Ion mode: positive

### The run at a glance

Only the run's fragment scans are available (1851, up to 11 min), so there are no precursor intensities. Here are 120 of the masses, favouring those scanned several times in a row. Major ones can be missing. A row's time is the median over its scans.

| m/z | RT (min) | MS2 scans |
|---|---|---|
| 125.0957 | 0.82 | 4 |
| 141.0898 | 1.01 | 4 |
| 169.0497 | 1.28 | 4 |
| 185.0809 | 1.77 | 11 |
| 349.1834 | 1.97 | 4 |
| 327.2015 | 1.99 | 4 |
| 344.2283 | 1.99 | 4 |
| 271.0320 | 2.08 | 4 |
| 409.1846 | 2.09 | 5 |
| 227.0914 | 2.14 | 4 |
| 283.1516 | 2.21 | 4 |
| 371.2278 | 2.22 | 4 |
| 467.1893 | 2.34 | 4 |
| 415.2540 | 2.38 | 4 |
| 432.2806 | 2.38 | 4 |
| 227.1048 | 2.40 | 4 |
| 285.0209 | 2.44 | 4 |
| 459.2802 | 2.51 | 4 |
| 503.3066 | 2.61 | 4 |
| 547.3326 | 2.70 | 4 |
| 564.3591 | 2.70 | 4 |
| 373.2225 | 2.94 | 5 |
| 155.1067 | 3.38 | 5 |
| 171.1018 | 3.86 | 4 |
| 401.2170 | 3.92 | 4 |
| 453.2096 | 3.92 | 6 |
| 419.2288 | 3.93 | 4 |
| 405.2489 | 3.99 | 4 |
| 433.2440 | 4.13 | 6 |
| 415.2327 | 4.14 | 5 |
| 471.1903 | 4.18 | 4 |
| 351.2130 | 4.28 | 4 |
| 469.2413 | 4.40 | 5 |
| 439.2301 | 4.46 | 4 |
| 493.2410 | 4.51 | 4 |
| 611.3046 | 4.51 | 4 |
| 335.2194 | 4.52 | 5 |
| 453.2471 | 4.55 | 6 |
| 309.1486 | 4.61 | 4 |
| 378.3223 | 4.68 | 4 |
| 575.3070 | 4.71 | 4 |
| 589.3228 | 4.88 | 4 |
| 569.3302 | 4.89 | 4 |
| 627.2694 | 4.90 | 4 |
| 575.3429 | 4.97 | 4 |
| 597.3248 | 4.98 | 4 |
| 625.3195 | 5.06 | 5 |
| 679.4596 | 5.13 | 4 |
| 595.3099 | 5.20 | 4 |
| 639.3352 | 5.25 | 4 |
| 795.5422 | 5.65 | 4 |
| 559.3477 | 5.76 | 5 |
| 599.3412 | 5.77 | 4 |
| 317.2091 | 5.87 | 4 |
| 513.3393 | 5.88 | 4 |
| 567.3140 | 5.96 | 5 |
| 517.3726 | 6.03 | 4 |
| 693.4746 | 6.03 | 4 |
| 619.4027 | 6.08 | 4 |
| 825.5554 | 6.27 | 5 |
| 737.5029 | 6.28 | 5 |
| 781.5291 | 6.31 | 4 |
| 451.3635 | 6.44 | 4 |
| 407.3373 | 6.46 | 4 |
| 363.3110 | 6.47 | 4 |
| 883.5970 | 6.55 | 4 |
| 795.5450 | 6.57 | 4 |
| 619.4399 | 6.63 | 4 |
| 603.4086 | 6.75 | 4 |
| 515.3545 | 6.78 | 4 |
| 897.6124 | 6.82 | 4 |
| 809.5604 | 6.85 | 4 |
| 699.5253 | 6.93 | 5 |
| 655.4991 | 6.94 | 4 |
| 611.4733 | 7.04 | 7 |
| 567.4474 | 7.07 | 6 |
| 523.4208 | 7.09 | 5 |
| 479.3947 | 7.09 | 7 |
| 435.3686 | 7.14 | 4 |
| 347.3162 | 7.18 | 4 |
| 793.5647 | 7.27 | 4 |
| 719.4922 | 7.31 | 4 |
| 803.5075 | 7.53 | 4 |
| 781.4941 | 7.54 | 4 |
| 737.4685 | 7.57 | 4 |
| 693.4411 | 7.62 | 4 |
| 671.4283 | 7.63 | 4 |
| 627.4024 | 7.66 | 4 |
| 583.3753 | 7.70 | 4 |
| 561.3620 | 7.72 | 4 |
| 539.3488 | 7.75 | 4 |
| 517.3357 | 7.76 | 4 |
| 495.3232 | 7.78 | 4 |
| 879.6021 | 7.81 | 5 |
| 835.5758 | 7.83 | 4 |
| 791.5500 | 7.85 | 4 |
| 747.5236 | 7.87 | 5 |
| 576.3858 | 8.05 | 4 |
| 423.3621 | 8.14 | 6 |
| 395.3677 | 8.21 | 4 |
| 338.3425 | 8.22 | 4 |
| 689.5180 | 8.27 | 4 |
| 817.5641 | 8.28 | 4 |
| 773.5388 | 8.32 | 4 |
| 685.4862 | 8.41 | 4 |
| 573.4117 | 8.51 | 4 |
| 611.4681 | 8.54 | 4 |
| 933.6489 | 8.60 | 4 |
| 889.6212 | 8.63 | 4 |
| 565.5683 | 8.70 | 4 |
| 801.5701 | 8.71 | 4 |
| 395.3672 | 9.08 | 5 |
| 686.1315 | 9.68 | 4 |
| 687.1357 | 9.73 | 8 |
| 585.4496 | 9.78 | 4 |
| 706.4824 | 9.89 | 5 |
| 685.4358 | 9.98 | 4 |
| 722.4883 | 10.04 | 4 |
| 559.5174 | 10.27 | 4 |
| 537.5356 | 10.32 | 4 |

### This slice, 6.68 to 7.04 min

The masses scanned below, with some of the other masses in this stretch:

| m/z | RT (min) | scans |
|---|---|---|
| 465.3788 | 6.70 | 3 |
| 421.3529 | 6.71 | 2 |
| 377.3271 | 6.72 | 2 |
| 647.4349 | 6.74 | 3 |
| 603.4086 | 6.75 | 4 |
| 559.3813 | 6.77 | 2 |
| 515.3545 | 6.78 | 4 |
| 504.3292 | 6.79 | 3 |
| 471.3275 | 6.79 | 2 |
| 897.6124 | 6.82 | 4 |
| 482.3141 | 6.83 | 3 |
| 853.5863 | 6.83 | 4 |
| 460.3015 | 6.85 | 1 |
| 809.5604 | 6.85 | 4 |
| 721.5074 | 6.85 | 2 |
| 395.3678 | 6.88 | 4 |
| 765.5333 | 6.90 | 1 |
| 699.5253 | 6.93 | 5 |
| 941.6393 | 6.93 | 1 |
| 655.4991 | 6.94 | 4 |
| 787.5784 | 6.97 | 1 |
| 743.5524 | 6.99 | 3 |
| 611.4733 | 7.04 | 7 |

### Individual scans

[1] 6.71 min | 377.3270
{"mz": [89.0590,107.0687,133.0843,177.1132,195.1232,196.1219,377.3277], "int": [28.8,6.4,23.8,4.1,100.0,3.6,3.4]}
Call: Ion C21H45O5+, likely [M+H]+ of C21H44O5; structure open. This scan alone may not settle the call.
Fragment ions:
- 195.1232 C8H19O5+ (loss of C13H26)
- 377.3277 C21H45O5+ (precursor)
Structure candidates for C21H44O5 [M+H]+, most likely first:
- 2-[2-[2-(2-tridecoxyethoxy)ethoxy]ethoxy]ethanol, CCCCCCCCCCCCCOCCOCCOCCOCCO 0.28
- 1-[2-[2-[2-(2-pentoxyethoxy)ethoxy]ethoxy]ethoxy]octane, CCCCCCCCOCCOCCOCCOCCOCCCCC 0.03
- 1-[2-[2-[2-(2-hexoxyethoxy)ethoxy]ethoxy]ethoxy]heptane, CCCCCCCOCCOCCOCCOCCOCCCCCC 0.03
- none of these 0.66

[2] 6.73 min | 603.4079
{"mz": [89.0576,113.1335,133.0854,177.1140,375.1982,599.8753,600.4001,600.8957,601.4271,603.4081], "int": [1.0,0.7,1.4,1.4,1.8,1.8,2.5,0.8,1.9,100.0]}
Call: Best ion formula, uncertain: C30H60NaO10+. Another ion of the same compound would help confirm this.

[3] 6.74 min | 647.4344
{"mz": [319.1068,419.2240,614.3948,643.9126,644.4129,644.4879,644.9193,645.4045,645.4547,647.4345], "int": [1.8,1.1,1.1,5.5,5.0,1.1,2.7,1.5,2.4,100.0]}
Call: Not annotated.

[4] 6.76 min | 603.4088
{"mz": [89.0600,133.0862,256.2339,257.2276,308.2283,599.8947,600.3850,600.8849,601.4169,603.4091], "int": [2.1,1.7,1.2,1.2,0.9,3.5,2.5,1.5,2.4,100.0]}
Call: Best ion formula, uncertain: C30H60NaO10+. Another ion of the same compound would help confirm this.

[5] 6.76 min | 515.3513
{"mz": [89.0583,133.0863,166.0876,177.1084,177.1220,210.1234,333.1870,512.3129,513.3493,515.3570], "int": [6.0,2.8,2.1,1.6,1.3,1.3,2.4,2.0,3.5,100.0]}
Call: Low-mass fragments fit 133.0863 C6H13O3+. Often a marker: 133.0863 (polyethylene glycol unit); isomers are possible.

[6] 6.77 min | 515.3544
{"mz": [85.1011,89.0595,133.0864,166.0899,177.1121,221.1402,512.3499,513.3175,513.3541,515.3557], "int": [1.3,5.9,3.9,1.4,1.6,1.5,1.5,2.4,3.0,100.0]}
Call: Best ion formula, uncertain: C26H52NaO8+. Another ion of the same compound would help confirm this.

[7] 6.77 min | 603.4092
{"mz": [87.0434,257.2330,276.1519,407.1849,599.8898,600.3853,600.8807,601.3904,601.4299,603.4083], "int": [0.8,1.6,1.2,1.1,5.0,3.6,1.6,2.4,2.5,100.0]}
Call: Best ion formula, uncertain: C30H60NaO10+. Another ion of the same compound would help confirm this.

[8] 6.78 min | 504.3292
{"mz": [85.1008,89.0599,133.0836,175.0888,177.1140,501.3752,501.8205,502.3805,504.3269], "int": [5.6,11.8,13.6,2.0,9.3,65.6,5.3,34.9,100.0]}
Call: Low-mass fragments fit 89.0599 C4H9O2+, 85.1008 C6H13+. Often a marker: 89.0599 (polyethylene glycol unit); isomers are possible.

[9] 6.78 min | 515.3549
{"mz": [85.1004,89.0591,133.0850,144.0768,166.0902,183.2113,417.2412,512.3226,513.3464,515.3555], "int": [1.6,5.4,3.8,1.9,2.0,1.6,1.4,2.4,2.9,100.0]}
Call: Best ion formula, uncertain: C26H52NaO8+.

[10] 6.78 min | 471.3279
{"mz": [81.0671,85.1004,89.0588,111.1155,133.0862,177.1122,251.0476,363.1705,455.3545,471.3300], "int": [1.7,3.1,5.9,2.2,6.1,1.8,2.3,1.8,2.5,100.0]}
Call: Low-mass fragments fit 133.0862 C6H13O3+, 85.1004 C6H13+. Often a marker: 133.0862 (polyethylene glycol unit); isomers are possible.

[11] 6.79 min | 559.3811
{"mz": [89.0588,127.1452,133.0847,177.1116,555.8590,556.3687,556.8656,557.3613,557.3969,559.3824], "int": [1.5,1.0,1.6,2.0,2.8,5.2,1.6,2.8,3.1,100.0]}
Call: Best ion formula, uncertain: C28H56NaO9+. This scan alone may not settle the call.

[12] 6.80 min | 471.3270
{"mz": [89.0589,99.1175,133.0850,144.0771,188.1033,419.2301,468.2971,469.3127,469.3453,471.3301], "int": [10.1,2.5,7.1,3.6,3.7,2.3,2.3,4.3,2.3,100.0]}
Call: Low-mass fragments fit 89.0589 C4H9O2+. Often a marker: 89.0589 (polyethylene glycol unit); isomers are possible.

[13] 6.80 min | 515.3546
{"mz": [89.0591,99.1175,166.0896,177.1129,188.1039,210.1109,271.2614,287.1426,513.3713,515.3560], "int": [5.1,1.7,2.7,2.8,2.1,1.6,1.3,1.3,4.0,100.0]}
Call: Best ion formula, uncertain: C26H52NaO8+.

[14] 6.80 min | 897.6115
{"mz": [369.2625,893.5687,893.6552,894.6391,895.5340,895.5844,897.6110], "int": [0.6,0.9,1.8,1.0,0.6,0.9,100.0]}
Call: Best ion formula, uncertain: C44H90NaO16+. Another ion of the same compound would help confirm this.

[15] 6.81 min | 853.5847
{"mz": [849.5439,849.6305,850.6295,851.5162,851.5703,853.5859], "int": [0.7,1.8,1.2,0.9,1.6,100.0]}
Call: Best ion formula, uncertain: C42H86NaO15+. Another ion of the same compound would help confirm this.

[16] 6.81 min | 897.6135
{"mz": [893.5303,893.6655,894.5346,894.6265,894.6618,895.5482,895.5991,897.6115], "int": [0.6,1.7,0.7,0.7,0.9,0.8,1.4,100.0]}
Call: Best ion formula, uncertain: C44H90NaO16+. Another ion of the same compound would help confirm this.

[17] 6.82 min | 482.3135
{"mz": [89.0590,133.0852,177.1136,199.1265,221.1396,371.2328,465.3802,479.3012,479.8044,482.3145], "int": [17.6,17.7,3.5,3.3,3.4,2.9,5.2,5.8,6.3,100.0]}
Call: Low-mass fragments fit 89.0590 C4H9O2+. Often a marker: 89.0590 (polyethylene glycol unit); isomers are possible.

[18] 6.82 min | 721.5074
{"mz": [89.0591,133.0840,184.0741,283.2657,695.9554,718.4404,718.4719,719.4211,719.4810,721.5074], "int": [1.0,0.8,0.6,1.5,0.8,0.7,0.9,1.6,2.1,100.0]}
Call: Best ion formula, uncertain: C36H74NaO12+. Another ion of the same compound would help confirm this.

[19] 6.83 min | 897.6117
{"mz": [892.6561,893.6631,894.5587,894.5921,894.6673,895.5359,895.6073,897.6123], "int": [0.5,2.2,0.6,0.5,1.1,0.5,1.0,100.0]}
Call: Best ion formula, uncertain: C44H90NaO16+. Another ion of the same compound would help confirm this.

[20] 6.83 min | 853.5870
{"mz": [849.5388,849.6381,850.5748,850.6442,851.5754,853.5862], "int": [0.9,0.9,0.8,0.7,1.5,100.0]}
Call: Best ion formula, uncertain: C42H86NaO15+. Another ion of the same compound would help confirm this.

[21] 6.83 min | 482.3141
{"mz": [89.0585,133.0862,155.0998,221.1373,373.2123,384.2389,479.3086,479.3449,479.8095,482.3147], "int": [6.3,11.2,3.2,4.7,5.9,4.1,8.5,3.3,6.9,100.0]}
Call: Low-mass fragments fit 133.0862 C6H13O3+. Often a marker: 133.0862 (polyethylene glycol unit); isomers are possible.

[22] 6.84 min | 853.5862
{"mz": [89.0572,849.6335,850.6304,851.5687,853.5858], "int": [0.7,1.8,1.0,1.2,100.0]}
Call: Best ion formula, uncertain: C42H86NaO15+. Another ion of the same compound would help confirm this.

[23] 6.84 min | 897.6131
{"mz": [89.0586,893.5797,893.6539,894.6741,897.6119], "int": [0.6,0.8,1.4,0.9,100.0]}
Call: Best ion formula, uncertain: C44H90NaO16+. Another ion of the same compound would help confirm this.

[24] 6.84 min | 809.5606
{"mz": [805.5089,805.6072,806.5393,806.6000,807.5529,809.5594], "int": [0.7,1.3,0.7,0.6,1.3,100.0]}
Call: Best ion formula, uncertain: C40H82NaO14+. Another ion of the same compound would help confirm this.

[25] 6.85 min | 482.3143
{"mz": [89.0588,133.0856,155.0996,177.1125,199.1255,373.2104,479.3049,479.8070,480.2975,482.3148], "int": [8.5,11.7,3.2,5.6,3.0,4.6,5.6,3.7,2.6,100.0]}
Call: Low-mass fragments fit 133.0856 C6H13O3+, 89.0588 C4H9O2+. Often a marker: 133.0856 (polyethylene glycol unit), 89.0588 (polyethylene glycol unit); isomers are possible.

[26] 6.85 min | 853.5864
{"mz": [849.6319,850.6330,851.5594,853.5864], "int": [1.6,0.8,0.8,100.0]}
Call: Best ion formula, uncertain: C42H86NaO15+. Another ion of the same compound would help confirm this.

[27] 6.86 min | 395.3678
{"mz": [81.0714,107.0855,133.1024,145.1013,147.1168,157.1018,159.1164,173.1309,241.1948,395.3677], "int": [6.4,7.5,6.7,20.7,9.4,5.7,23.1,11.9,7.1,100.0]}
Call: Best ion formula, uncertain: C29H47+. Likely class: Steroids and steroid derivatives.
Fragment ions:
- 107.0855 C8H11+
- 145.1013 C11H13+
- 147.1168 C11H15+
- 157.1018 C12H13+
- 159.1164 C12H15+
- 241.1948 C18H25+ (loss of C11H22)
- 395.3677 C29H47+ (precursor)
Structure candidates, most likely first:
- Ikshusterol, CCC(CCC(C)C1CCC2C3C(O)C=C4CC(O)CCC4(C)C3CCC12C)C(C)C as [M+H-2H2O]+ 0.19
- Stigmast-4-ene-3,6-diol, CCC(CCC(C)C1CCC2C3CC(O)C4=CC(O)CCC4(C)C3CCC12C)C(C)C as [M+H-2H2O]+ 0.04
- CCC(CCC(C)C1CCC2C3C=CC4=CC=CCC4(C)C3CCC12C)C(C)C as [M+H]+ 0.04
- none of these 0.73

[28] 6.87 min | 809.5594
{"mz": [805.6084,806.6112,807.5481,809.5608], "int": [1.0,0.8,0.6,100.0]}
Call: Best ion formula, uncertain: C40H82NaO14+. Another ion of the same compound would help confirm this.

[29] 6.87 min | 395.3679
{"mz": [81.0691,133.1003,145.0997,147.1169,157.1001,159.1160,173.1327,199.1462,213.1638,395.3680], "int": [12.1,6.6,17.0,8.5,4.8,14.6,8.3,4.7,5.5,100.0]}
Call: Best ion formula, uncertain: C29H47+.
Fragment ions:
- 81.0691 C6H9+
- 133.1003 C10H13+
- 147.1169 C11H15+
- 157.1001 C12H13+
- 159.1160 C12H15+
- 173.1327 C13H17+
- 213.1638 C16H21+ (loss of C13H26)
- 395.3680 C29H47+ (precursor)
Structure candidates, most likely first:
- Ikshusterol, CCC(CCC(C)C1CCC2C3C(O)C=C4CC(O)CCC4(C)C3CCC12C)C(C)C as [M+H-2H2O]+ 0.19
- Stigmast-4-ene-3,6-diol, CCC(CCC(C)C1CCC2C3CC(O)C4=CC(O)CCC4(C)C3CCC12C)C(C)C as [M+H-2H2O]+ 0.04
- CCC(CCC(C)C1CCC2C3C=CC4=CC=CCC4(C)C3CCC12C)C(C)C as [M+H]+ 0.04
- none of these 0.73

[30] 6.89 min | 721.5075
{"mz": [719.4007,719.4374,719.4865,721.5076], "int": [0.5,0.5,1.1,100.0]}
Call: Best ion formula, uncertain: C36H74NaO12+. Another ion of the same compound would help confirm this.

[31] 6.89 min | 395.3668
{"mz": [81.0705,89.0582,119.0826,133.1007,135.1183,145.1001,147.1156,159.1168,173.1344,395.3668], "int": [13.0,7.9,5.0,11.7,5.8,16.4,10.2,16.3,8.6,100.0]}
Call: The ion is C29H47+. This scan alone may not settle the call.

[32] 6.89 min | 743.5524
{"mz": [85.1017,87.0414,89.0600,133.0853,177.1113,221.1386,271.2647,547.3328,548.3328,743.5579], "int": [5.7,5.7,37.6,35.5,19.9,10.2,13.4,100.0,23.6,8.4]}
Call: Ion C38H79O13+, likely [M+H]+ of C38H78O13; structure open.
Fragment ions:
- 85.1017 C6H13+
- 89.0600 C4H9O2+
- 133.0853 C6H13O3+
- 177.1113 C8H17O4+
- 221.1386 C10H21O5+
- 547.3328 C24H51O13+ (loss of C14H28)
- 743.5579 C38H79O13+ (precursor)

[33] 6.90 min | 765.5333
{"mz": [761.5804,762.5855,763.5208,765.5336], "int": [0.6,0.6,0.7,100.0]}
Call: Best ion formula, uncertain: C38H78NaO13+. Another ion of the same compound would help confirm this.

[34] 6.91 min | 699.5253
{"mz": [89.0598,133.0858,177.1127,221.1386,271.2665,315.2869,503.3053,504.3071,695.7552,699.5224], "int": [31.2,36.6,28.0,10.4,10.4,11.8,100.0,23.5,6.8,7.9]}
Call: Ion C36H75O12+, likely [M+H]+ of C36H74O12; structure open. Likely class: Organooxygen compounds.
Fragment ions:
- 89.0598 C4H9O2+
- 133.0858 C6H13O3+
- 177.1127 C8H17O4+
- 221.1386 C10H21O5+
- 503.3053 C22H47O12+ (loss of C14H28)
- 699.5224 C36H75O12+ (precursor)
Structure candidates for C36H74O12 [M+H]+, most likely first:
- CCCCCCCCCCCCCCOCCOCCOCCOCCOCCOCCOCCOCCOCCOCCOCCO 0.33
- none of these 0.67

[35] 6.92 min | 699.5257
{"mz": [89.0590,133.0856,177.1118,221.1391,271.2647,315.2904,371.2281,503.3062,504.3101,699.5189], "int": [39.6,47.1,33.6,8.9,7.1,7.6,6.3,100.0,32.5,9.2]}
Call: Ion C36H75O12+, likely [M+H]+ of C36H74O12; structure open. Likely class: Organooxygen compounds.
Fragment ions:
- 89.0590 C4H9O2+
- 133.0856 C6H13O3+
- 177.1118 C8H17O4+
- 221.1391 C10H21O5+
- 315.2904 C19H39O3+
- 371.2281 C16H35O9+
- 503.3062 C22H47O12+ (loss of C14H28)
- 699.5189 C36H75O12+ (precursor)
Structure candidates for C36H74O12 [M+H]+, most likely first:
- CCCCCCCCCCCCCCOCCOCCOCCOCCOCCOCCOCCOCCOCCOCCOCCO 0.33
- none of these 0.67

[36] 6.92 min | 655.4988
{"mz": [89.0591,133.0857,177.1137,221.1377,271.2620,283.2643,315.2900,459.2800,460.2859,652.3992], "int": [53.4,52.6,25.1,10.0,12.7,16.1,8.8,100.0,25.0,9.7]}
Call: Ion C34H71O11+, likely [M+H]+ of C34H70O11; structure open. Likely class: Organooxygen compounds.
Fragment ions:
- 89.0591 C4H9O2+
- 133.0857 C6H13O3+
- 221.1377 C10H21O5+
- 271.2620 C17H35O2+
- 315.2900 C19H39O3+
- 459.2800 C20H43O11+ (loss of C14H28)
Structure candidates for C34H70O11 [M+H]+, most likely first:
- CCCCCCCCCCCCCCOCCOCCOCCOCCOCCOCCOCCOCCOCCOCCO 0.15
- CCCCCCCCCCCCC(C)OCCOCCOCCOCCOCCOCCOCCOCCOCCOCCO (in silico) 0.05
- none of these 0.80

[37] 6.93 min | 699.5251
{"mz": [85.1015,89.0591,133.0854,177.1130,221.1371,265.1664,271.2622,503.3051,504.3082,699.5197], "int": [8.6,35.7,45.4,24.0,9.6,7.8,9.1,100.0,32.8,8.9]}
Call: Ion C36H75O12+, likely [M+H]+ of C36H74O12; structure open. Likely class: Organooxygen compounds.
Fragment ions:
- 85.1015 C6H13+
- 89.0591 C4H9O2+
- 133.0854 C6H13O3+
- 221.1371 C10H21O5+
- 271.2622 C17H35O2+
- 503.3051 C22H47O12+ (loss of C14H28)
- 699.5197 C36H75O12+ (precursor)
Structure candidates for C36H74O12 [M+H]+, most likely first:
- CCCCCCCCCCCCCCOCCOCCOCCOCCOCCOCCOCCOCCOCCOCCOCCO 0.33
- none of these 0.67

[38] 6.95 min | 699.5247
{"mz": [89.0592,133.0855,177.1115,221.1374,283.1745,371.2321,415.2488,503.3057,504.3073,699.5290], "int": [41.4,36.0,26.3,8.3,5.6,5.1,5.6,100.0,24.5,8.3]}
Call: Ion C36H75O12+, likely [M+H]+ of C36H74O12; structure open.
Fragment ions:
- 89.0592 C4H9O2+
- 133.0855 C6H13O3+
- 177.1115 C8H17O4+
- 221.1374 C10H21O5+
- 283.1745 C12H27O7+
- 503.3057 C22H47O12+ (loss of C14H28)
- 699.5290 C36H75O12+ (precursor)
Structure candidates for C36H74O12 [M+H]+, most likely first:
- CCCCCCCCCCCCCCOCCOCCOCCOCCOCCOCCOCCOCCOCCOCCOCCO 0.33
- none of these 0.67

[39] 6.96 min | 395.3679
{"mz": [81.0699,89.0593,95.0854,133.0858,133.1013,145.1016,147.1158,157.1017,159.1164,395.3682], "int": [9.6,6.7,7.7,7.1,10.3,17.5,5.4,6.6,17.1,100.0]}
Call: Best ion formula, uncertain: C29H47+. Likely class: Steroids and steroid derivatives.
Fragment ions:
- 81.0699 C6H9+
- 95.0854 C7H11+
- 133.1013 C10H13+
- 145.1016 C11H13+
- 147.1158 C11H15+
- 157.1017 C12H13+
- 159.1164 C12H15+
- 395.3682 C29H47+ (precursor)
Structure candidates, most likely first:
- Ikshusterol, CCC(CCC(C)C1CCC2C3C(O)C=C4CC(O)CCC4(C)C3CCC12C)C(C)C as [M+H-2H2O]+ 0.19
- Stigmast-4-ene-3,6-diol, CCC(CCC(C)C1CCC2C3CC(O)C4=CC(O)CCC4(C)C3CCC12C)C(C)C as [M+H-2H2O]+ 0.04
- CCC(CCC(C)C1CCC2C3C=CC4=CC=CCC4(C)C3CCC12C)C(C)C as [M+H]+ 0.04
- none of these 0.73

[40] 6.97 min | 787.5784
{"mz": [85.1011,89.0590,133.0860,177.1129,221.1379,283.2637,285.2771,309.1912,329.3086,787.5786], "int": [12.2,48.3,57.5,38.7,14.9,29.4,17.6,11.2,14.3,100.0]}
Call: Ion C40H83O14+, likely [M+H]+ of C40H82O14; structure open. Likely class: Organooxygen compounds.
Fragment ions:
- 85.1011 C6H13+
- 89.0590 C4H9O2+
- 133.0860 C6H13O3+
- 177.1129 C8H17O4+
- 221.1379 C10H21O5+
- 283.2637 C18H35O2+
- 309.1912 C14H29O7+
- 787.5786 C40H83O14+ (precursor)
Structure candidates for C40H82O14 [M+H]+, most likely first:
- CCCCCCCCCCCCCCOCCOCCOCCOCCOCCOCCOCCOCCOCCOCCOCCOCCOCCO 0.35
- none of these 0.65

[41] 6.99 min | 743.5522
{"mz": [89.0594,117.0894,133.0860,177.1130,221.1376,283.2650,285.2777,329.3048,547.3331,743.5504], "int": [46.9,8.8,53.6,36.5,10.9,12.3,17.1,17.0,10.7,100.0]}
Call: Ion C38H79O13+, likely [M+H]+ of C38H78O13; structure open. Likely class: Organooxygen compounds.
Fragment ions:
- 89.0594 C4H9O2+
- 133.0860 C6H13O3+
- 221.1376 C10H21O5+
- 285.2777 C18H37O2+
- 329.3048 C20H41O3+
- 547.3331 C24H51O13+ (loss of C14H28)
- 743.5504 C38H79O13+ (precursor)
Structure candidates for C38H78O13 [M+H]+, most likely first:
- CCCCCCCCCCCCCCOCCOCCOCCOCCOCCOCCOCCOCCOCCOCCOCCOCCO 0.46
- none of these 0.54

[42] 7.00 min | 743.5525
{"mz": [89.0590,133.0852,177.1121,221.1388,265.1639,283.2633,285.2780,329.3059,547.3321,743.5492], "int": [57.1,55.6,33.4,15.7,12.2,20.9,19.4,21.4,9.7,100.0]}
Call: Ion C38H79O13+, likely [M+H]+ of C38H78O13; structure open. Likely class: Organooxygen compounds.
Fragment ions:
- 89.0590 C4H9O2+
- 133.0852 C6H13O3+
- 177.1121 C8H17O4+
- 221.1388 C10H21O5+
- 265.1639 C12H25O6+
- 283.2633 C18H35O2+
- 285.2780 C18H37O2+
- 329.3059 C20H41O3+
- 547.3321 C24H51O13+ (loss of C14H28)
- 743.5492 C38H79O13+ (precursor)
Structure candidates for C38H78O13 [M+H]+, most likely first:
- CCCCCCCCCCCCCCOCCOCCOCCOCCOCCOCCOCCOCCOCCOCCOCCOCCO 0.46
- none of these 0.54

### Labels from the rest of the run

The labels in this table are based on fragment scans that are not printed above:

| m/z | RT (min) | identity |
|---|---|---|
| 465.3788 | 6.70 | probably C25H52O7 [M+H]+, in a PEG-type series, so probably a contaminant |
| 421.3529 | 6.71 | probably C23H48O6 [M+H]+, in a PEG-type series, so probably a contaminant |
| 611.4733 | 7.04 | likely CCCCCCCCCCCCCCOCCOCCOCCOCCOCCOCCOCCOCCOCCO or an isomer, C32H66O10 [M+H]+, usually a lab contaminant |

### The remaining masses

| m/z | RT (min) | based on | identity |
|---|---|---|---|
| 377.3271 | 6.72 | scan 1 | probably C21H44O5 [M+H]+, in a PEG-type series, so probably a contaminant |
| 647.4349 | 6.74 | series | likely a PEG-type polymer or detergent, one of a series with steps of C2H4O |
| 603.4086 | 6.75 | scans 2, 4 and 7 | tentatively C30H60NaO10+, in a PEG-type series, so probably a contaminant |
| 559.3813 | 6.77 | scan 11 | tentatively C28H56NaO9+, in a PEG-type series, so probably a contaminant |
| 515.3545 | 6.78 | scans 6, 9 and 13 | tentatively C26H52NaO8+, in a PEG-type series, so probably a contaminant |
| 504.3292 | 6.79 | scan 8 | unlabelled |
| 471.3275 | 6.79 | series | likely a PEG-type polymer or detergent, one of a series with steps of C2H4O |
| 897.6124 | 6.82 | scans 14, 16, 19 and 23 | tentatively C44H90NaO16+ |
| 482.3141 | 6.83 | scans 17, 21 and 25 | unlabelled |
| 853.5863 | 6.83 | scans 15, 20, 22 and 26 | tentatively C42H86NaO15+ |
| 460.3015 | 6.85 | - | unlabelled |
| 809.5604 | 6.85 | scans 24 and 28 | tentatively C40H82NaO14+ |
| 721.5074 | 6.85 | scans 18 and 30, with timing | probably [M+Na]+ of the molecule that gives 699.5253 (C36H74O12), in a PEG-type series, so probably a contaminant |
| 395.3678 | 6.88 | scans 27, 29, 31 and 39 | tentatively C29H47+ |
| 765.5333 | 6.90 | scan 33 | tentatively C38H78NaO13+ |
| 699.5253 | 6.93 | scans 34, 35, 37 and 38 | probably C36H74O12 [M+H]+, in a PEG-type series, so probably a contaminant |
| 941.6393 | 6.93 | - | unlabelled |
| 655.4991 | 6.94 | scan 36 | probably C34H70O11 [M+H]+, in a PEG-type series, so probably a contaminant |
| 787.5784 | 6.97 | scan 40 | probably C40H82O14 [M+H]+, in a PEG-type series, so probably a contaminant |
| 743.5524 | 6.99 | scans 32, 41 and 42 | probably C38H78O13 [M+H]+, in a PEG-type series, so probably a contaminant |

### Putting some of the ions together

- At 6.93 min, 2 masses probably come from one molecule, C36H74O12, in a PEG-type series, so probably a contaminant: 699.5253 [M+H]+ and 721.5074 [M+Na]+.